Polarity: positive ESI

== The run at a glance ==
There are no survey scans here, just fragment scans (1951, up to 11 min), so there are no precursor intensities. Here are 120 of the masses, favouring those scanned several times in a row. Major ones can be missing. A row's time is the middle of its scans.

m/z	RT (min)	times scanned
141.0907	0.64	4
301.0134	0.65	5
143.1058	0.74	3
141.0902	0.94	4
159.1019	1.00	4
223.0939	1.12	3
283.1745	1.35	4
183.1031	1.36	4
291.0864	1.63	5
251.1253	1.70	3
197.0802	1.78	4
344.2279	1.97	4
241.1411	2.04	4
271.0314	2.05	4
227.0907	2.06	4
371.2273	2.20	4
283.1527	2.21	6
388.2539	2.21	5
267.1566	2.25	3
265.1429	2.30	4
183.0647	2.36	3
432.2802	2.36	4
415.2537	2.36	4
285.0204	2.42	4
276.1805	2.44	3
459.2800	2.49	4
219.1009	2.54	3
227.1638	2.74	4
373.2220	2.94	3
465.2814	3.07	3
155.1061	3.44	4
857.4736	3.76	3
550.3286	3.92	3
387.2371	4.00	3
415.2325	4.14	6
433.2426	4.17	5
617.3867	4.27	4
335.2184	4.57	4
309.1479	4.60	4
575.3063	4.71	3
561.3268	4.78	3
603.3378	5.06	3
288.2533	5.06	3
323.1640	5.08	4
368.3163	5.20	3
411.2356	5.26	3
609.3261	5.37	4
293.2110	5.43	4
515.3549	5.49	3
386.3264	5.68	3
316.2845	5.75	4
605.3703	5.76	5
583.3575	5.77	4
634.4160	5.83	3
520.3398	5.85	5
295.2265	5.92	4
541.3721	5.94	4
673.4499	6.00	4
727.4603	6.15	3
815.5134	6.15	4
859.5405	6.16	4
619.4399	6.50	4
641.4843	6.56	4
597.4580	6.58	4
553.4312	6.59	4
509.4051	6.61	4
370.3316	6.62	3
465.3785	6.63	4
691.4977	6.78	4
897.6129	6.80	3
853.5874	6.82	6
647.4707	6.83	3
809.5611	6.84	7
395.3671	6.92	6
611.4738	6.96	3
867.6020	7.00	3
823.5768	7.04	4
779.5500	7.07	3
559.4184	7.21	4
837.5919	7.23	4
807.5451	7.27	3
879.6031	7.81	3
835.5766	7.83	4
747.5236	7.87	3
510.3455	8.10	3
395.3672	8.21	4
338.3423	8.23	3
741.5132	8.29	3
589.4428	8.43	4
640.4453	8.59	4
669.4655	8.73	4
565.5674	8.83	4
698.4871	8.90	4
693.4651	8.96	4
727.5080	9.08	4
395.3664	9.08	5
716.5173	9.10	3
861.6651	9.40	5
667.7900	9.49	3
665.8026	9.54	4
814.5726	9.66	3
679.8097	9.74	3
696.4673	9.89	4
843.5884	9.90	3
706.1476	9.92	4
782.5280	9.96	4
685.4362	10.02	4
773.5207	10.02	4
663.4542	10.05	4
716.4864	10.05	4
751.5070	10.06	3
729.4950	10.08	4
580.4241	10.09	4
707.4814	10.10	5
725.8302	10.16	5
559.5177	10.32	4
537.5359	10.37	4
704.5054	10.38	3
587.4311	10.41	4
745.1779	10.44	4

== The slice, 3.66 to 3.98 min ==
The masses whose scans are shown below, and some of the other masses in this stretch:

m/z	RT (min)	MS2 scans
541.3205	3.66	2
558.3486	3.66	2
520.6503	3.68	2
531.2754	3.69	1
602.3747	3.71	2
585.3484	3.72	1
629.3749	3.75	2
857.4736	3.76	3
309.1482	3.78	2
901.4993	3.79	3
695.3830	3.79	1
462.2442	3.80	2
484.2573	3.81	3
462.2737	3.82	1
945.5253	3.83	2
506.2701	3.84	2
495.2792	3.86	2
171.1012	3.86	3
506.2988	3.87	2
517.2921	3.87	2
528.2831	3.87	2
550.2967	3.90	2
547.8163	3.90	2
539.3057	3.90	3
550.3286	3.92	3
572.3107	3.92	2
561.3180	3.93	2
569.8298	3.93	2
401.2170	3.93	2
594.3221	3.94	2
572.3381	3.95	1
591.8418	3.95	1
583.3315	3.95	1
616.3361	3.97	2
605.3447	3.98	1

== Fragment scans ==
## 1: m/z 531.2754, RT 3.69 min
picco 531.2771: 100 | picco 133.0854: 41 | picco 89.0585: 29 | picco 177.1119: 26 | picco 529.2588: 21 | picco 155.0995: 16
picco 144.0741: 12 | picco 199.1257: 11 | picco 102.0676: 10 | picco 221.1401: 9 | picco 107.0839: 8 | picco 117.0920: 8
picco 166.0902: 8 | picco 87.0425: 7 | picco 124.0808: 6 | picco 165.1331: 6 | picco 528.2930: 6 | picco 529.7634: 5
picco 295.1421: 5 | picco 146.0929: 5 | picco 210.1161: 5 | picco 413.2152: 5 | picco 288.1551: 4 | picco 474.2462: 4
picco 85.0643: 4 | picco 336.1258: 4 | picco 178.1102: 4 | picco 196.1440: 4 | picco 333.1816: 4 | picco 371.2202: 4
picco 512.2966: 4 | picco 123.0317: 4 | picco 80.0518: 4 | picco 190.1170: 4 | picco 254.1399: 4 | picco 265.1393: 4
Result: By mass alone: 133.0854 C6H13O3+, 85.0643 C5H9O+. Often a marker: 133.0854 (polyethylene glycol unit); isomers are possible.

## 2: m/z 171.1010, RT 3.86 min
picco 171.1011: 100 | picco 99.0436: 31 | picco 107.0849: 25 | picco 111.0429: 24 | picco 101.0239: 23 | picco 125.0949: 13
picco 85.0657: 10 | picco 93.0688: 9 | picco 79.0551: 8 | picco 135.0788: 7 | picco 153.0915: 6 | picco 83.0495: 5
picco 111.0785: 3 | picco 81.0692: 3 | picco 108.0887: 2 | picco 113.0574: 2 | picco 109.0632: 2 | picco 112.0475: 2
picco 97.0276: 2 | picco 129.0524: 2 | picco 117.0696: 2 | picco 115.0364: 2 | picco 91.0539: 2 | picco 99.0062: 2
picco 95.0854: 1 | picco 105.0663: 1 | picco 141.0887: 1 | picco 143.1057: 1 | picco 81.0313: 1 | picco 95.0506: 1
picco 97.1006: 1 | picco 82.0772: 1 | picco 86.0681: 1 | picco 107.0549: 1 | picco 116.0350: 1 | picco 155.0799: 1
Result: C9H15O3+; most likely C9H14O3 as [M+H]+. No structure assigned. This scan alone may not settle the call.
Possible structures for C9H14O3 [M+H]+ (probability):
- 4-methoxy-2-propyl-2,3-dihydropyran-6-one, CCCC1CC(OC)=CC(=O)O1 (0.10)
- other (0.90)
Annotated peaks:
- 171.1011 C9H15O3+ precursor
- 153.0915 C9H13O2+
- 125.0949 C8H13O+
- 117.0696 C9H9+
- 111.0429 C6H7O2+
- 107.0849 C8H11+
- 101.0239 C4H5O3+
- 99.0436 C5H7O2+
- 97.0276 C5H5O2+
- 95.0854 C7H11+
- 93.0688 C7H9+
- 91.0539 C7H7+
- 83.0495 C5H7O+
- 81.0692 C6H9+

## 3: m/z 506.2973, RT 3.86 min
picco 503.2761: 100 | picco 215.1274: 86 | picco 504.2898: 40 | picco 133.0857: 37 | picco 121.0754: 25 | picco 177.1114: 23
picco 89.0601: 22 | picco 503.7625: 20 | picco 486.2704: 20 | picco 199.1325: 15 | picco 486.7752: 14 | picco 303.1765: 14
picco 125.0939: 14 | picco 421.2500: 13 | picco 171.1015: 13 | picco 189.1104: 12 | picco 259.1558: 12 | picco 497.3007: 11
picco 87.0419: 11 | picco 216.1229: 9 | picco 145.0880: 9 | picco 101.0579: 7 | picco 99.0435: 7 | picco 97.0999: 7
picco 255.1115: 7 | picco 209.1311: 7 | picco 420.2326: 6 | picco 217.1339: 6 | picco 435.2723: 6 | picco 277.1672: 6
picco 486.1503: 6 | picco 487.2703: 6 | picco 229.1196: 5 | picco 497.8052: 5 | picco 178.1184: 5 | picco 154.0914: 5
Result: Best ion formula, uncertain: C25H40N5O6+. The call may need more than this one scan.
Annotated peaks:
- 259.1558 C16H21NO2+•
- 255.1115 C15H15N2O2+
- 209.1311 C16H17+
- 199.1325 C11H19O3+
- 178.1184 C6H16N3O3+
- 171.1015 C9H15O3+
- 121.0754 C7H9N2+
- 99.0435 C5H7O2+
- 97.0999 C7H13+

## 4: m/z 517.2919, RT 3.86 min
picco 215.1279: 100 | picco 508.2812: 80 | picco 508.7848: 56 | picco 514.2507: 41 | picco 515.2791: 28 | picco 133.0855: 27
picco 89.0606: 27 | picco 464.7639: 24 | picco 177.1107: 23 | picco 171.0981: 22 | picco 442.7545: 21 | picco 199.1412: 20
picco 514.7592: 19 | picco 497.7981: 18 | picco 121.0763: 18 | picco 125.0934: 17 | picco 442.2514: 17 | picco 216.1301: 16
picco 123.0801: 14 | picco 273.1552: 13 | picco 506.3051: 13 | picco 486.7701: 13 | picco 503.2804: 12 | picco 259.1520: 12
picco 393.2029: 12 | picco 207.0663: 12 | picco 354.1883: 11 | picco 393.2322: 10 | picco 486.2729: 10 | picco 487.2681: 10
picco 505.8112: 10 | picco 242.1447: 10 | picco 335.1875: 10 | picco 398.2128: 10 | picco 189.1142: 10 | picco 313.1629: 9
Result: By mass alone: 133.0855 C6H13O3+, 123.0801 C8H11O+, 121.0763 C7H9N2+. Often a marker: 133.0855 (polyethylene glycol unit); isomers are possible.

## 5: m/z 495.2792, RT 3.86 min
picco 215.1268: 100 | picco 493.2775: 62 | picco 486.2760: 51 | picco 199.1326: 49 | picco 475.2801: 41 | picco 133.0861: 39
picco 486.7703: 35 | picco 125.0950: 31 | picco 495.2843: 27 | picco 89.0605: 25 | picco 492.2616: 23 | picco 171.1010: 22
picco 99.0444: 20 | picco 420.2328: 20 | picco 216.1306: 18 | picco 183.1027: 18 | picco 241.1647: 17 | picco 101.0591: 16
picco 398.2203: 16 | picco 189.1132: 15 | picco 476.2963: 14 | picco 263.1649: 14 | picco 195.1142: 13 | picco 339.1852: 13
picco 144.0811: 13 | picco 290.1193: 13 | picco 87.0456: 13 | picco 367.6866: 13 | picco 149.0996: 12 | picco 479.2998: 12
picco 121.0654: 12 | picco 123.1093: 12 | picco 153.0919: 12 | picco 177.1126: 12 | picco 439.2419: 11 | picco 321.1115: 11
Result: Best ion formula, uncertain: C23H43O11+. This scan alone may not settle the call.

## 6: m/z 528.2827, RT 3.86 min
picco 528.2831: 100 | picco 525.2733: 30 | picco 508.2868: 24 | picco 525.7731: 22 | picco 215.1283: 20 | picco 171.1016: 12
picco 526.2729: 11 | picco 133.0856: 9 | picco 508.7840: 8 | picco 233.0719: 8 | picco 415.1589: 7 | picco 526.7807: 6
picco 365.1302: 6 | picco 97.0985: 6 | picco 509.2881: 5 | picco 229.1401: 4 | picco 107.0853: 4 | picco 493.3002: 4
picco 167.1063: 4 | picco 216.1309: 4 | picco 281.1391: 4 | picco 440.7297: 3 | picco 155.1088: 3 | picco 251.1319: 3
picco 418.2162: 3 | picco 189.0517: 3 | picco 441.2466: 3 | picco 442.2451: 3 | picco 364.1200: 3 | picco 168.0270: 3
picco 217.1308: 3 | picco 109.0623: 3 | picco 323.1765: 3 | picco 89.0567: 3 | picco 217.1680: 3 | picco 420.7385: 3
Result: By mass alone: 171.1016 C9H15O3+, 133.0856 C6H13O3+, 107.0853 C8H11+. Often a marker: 133.0856 (polyethylene glycol unit); isomers are possible.

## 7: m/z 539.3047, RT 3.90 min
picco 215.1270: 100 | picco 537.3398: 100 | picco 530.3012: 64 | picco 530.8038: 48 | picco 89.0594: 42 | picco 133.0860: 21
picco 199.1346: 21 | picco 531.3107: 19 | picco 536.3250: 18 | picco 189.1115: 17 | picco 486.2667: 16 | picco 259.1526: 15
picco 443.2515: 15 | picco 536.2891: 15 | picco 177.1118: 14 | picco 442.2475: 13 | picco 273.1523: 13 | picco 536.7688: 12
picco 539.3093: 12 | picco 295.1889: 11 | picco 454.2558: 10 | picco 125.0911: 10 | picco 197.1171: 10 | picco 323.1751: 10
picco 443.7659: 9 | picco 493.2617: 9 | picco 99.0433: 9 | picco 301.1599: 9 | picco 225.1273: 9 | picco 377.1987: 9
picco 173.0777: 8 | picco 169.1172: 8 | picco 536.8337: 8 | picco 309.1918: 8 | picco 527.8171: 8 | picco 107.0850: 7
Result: By mass alone: 133.0860 C6H13O3+, 107.0850 C8H11+, 89.0594 C4H9O2+. Often a marker: 133.0860 (polyethylene glycol unit), 89.0594 (polyethylene glycol unit); isomers are possible.

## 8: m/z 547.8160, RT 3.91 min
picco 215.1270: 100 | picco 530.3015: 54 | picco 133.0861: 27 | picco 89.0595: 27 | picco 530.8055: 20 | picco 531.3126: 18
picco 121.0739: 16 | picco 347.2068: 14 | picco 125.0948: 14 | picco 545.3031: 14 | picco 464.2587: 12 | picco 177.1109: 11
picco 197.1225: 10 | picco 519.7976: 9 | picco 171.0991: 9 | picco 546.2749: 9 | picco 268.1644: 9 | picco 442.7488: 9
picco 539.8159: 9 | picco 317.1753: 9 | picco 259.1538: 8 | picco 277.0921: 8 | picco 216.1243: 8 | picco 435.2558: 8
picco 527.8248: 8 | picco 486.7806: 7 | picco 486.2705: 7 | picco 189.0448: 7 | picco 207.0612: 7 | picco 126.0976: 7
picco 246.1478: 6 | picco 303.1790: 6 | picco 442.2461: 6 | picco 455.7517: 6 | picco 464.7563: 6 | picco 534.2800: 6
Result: By mass alone: 133.0861 C6H13O3+, 89.0595 C4H9O2+. Often a marker: 133.0861 (polyethylene glycol unit), 89.0595 (polyethylene glycol unit); isomers are possible.

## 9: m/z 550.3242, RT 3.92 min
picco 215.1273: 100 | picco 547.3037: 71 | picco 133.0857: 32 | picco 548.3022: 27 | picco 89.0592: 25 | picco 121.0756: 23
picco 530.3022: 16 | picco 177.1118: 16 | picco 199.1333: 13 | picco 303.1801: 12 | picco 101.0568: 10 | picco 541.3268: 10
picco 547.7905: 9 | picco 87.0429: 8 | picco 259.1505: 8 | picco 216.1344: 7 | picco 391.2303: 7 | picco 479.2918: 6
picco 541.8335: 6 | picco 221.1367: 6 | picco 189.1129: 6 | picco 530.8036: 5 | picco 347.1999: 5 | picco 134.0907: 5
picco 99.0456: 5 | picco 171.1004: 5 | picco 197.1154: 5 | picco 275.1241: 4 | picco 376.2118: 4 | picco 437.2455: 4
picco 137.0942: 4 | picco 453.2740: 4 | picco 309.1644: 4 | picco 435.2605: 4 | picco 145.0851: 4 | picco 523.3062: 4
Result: By mass alone: 133.0857 C6H13O3+, 121.0756 C7H9N2+, 89.0592 C4H9O2+. Often a marker: 133.0857 (polyethylene glycol unit), 89.0592 (polyethylene glycol unit); isomers are possible.

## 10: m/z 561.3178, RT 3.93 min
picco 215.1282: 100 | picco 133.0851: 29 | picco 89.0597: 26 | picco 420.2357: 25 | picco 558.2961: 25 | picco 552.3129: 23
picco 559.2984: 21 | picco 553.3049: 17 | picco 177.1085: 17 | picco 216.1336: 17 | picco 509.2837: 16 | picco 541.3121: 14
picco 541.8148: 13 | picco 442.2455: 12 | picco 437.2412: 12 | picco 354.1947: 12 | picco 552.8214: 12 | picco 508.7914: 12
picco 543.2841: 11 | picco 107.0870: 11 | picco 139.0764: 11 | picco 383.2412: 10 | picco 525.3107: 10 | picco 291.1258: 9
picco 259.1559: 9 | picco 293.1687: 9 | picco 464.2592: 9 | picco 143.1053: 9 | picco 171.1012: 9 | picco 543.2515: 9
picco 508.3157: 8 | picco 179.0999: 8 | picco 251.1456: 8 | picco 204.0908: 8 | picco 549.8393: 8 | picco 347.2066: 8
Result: By mass alone: 171.1012 C9H15O3+, 89.0597 C4H9O2+. Often a marker: 89.0597 (polyethylene glycol unit); isomers are possible.

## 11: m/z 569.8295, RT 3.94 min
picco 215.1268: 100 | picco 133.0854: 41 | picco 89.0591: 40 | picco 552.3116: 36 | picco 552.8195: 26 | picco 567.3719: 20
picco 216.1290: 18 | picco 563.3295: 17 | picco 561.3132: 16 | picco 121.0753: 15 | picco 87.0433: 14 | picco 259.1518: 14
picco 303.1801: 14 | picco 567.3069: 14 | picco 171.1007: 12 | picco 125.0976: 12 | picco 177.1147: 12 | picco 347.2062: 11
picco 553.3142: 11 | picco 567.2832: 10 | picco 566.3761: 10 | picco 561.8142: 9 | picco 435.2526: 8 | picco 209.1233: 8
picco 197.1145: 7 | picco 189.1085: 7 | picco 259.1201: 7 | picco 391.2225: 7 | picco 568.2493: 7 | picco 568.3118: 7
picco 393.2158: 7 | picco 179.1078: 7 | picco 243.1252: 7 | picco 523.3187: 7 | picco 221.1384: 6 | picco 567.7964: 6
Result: By mass alone: 133.0854 C6H13O3+, 121.0753 C7H9N2+, 89.0591 C4H9O2+, 87.0433 C4H7O2+. Often a marker: 133.0854 (polyethylene glycol unit), 89.0591 (polyethylene glycol unit); isomers are possible.

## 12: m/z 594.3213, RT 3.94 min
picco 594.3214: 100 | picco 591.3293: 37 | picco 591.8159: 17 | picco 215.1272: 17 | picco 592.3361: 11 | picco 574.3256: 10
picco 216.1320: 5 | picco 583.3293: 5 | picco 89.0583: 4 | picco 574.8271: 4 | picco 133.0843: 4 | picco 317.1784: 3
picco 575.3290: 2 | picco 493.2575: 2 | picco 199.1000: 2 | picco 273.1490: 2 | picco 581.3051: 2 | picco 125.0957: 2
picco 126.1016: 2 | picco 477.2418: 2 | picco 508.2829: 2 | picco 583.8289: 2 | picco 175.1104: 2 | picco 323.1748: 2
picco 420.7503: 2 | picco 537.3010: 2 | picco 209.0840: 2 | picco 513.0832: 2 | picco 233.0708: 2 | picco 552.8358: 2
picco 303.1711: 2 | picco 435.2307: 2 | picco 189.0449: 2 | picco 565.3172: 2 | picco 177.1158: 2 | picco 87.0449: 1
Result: Best ion formula, uncertain: C24H49N3NaO12+. This ion alone may not settle the call.

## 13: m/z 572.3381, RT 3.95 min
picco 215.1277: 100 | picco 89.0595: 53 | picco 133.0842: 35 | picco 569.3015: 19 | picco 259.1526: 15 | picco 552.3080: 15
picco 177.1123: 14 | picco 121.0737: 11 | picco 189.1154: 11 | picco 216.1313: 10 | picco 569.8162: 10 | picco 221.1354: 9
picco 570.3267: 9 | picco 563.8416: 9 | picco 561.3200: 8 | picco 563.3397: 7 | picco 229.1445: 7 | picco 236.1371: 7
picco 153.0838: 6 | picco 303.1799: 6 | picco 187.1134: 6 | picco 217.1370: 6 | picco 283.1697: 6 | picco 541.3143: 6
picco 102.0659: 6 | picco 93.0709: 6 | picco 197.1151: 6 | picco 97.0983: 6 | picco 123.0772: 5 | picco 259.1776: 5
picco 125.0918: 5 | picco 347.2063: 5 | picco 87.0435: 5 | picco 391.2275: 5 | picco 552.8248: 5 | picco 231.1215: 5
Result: [M+H]+ of C24H49N3O12; best candidate, uncertain: [N-]=[N+]=NCCOCCOCCOCCOCCOCCOCCOCCOCCOCCOCCOCCO. This scan alone may not settle the call.
Possible structures for C24H49N3O12 [M+H]+ (probability):
- [N-]=[N+]=NCCOCCOCCOCCOCCOCCOCCOCCOCCOCCOCCOCCO (0.68)
- other (0.32)
Annotated peaks:
- 347.2063 C17H31O7+
- 303.1799 C15H27O6+
- 259.1526 C13H23O5+
- 231.1215 C11H19O5+
- 215.1277 C11H19O4+
- 177.1123 C8H17O4+
- 102.0659 C3H8N3O+
- 89.0595 C4H9O2+
- 87.0435 C4H7O2+

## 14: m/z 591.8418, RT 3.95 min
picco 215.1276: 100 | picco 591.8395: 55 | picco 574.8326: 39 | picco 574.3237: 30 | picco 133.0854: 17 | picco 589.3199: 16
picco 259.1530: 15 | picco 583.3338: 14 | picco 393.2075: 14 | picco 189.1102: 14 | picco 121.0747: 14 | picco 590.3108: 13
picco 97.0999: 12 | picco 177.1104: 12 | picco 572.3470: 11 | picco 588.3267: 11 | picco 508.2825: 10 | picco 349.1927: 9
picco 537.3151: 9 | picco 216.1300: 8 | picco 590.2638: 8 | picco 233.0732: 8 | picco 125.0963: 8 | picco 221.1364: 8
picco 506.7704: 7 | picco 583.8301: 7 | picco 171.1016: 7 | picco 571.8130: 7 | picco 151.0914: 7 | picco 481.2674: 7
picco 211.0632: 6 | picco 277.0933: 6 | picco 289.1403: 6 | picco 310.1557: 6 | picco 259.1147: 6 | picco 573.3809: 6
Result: By mass alone: 171.1016 C9H15O3+, 133.0854 C6H13O3+, 125.0963 C8H13O+. Often a marker: 133.0854 (polyethylene glycol unit); isomers are possible.

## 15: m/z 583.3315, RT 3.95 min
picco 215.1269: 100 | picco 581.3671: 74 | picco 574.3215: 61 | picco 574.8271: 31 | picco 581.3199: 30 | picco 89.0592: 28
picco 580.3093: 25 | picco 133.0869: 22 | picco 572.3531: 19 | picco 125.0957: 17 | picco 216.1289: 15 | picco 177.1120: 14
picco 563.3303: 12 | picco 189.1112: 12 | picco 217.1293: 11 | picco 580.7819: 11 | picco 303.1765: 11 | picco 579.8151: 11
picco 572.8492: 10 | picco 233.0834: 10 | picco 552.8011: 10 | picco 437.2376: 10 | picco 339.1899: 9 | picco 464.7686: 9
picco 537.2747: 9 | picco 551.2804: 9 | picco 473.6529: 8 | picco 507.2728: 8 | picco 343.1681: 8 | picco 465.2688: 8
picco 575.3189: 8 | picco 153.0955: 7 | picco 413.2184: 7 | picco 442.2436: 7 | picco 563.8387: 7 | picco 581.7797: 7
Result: By mass alone: 125.0957 C8H13O+, 89.0592 C4H9O2+. Often a marker: 89.0592 (polyethylene glycol unit); isomers are possible.

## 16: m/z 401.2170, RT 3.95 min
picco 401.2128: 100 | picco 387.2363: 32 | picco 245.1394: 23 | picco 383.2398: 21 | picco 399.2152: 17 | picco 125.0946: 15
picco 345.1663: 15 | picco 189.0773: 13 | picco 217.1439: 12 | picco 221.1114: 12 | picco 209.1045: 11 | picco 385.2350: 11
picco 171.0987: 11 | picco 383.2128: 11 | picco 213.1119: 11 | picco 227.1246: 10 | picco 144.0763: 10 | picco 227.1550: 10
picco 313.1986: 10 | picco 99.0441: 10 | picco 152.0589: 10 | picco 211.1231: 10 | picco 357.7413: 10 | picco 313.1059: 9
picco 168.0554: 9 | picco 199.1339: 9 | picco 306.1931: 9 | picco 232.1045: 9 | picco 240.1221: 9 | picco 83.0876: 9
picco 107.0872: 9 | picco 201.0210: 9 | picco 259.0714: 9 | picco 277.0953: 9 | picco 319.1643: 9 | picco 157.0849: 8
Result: By mass alone: 144.0763 C5H10N3O2+, 99.0441 C5H7O2+.

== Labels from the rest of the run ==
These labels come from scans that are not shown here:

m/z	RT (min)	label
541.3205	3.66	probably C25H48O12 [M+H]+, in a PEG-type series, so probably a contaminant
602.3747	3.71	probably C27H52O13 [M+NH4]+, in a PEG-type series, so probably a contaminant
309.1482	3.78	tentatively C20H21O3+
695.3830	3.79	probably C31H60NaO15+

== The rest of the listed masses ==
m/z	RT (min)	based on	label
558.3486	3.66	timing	probably [M+NH4]+ of the molecule that gives 541.3205 (C25H48O12), in a PEG-type series, so probably a contaminant
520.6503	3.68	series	probably an ethoxylated polymer, in a series with steps of C2H4O
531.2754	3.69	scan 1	unassigned
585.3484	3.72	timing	probably [M+H]+ of the molecule that gives 602.3747 (C27H52O13), in a PEG-type series, so probably a contaminant
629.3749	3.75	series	probably an ethoxylated polymer, in a series with steps of C2H4O
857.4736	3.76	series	probably an ethoxylated polymer, in a series with steps of C2H4O
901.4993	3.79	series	probably an ethoxylated polymer, in a series with steps of C2H4O
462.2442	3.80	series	probably an ethoxylated polymer, in a series with steps of C2H4O
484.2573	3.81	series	probably an ethoxylated polymer, in a series with steps of C2H4O
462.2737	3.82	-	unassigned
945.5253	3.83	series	probably an ethoxylated polymer, in a series with steps of C2H4O
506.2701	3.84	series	probably an ethoxylated polymer, in a series with steps of C2H4O
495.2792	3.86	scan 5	tentatively C23H43O11+, in a PEG-type series, so probably a contaminant
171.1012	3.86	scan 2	probably C9H14O3 [M+H]+
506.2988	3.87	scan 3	tentatively C25H40N5O6+
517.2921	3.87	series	probably an ethoxylated polymer, in a series with steps of C2H4O
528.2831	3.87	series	probably an ethoxylated polymer, in a series with steps of C2H4O
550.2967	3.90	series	probably an ethoxylated polymer, in a series with steps of C2H4O
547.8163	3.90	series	probably an ethoxylated polymer, in a series with steps of C2H4O
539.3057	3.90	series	probably an ethoxylated polymer, in a series with steps of C2H4O
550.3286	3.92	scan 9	unassigned
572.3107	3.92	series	probably an ethoxylated polymer, in a series with steps of C2H4O
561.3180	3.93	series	probably an ethoxylated polymer, in a series with steps of C2H4O
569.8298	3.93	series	probably an ethoxylated polymer, in a series with steps of C2H4O
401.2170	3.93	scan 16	unassigned
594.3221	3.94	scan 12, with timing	probably [M+Na]+ of the molecule that gives 572.3381 (C24H49N3O12), usually a lab contaminant
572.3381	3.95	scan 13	tentatively [N-]=[N+]=NCCOCCOCCOCCOCCOCCOCCOCCOCCOCCOCCOCCO, C24H49N3O12 [M+H]+, usually a lab contaminant
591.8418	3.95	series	probably an ethoxylated polymer, in a series with steps of C2H4O
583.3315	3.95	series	probably an ethoxylated polymer, in a series with steps of C2H4O
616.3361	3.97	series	probably an ethoxylated polymer, in a series with steps of C2H4O
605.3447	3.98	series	probably an ethoxylated polymer, in a series with steps of C2H4O

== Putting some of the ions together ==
- At 3.66 min, 2 masses probably come from one molecule, C25H48O12, in a PEG-type series, so probably a contaminant: 541.3205 [M+H]+ and 558.3486 [M+NH4]+.
- At 3.71 min, 2 masses probably come from one molecule, C27H52O13, in a PEG-type series, so probably a contaminant: 602.3747 [M+NH4]+ and 585.3484 [M+H]+.
- At 3.95 min, 2 masses probably come from one molecule, tentatively [N-]=[N+]=NCCOCCOCCOCCOCCOCCOCCOCCOCCOCCOCCOCCO (C24H49N3O12), usually a lab contaminant: 572.3381 [M+H]+ and 594.3221 [M+Na]+.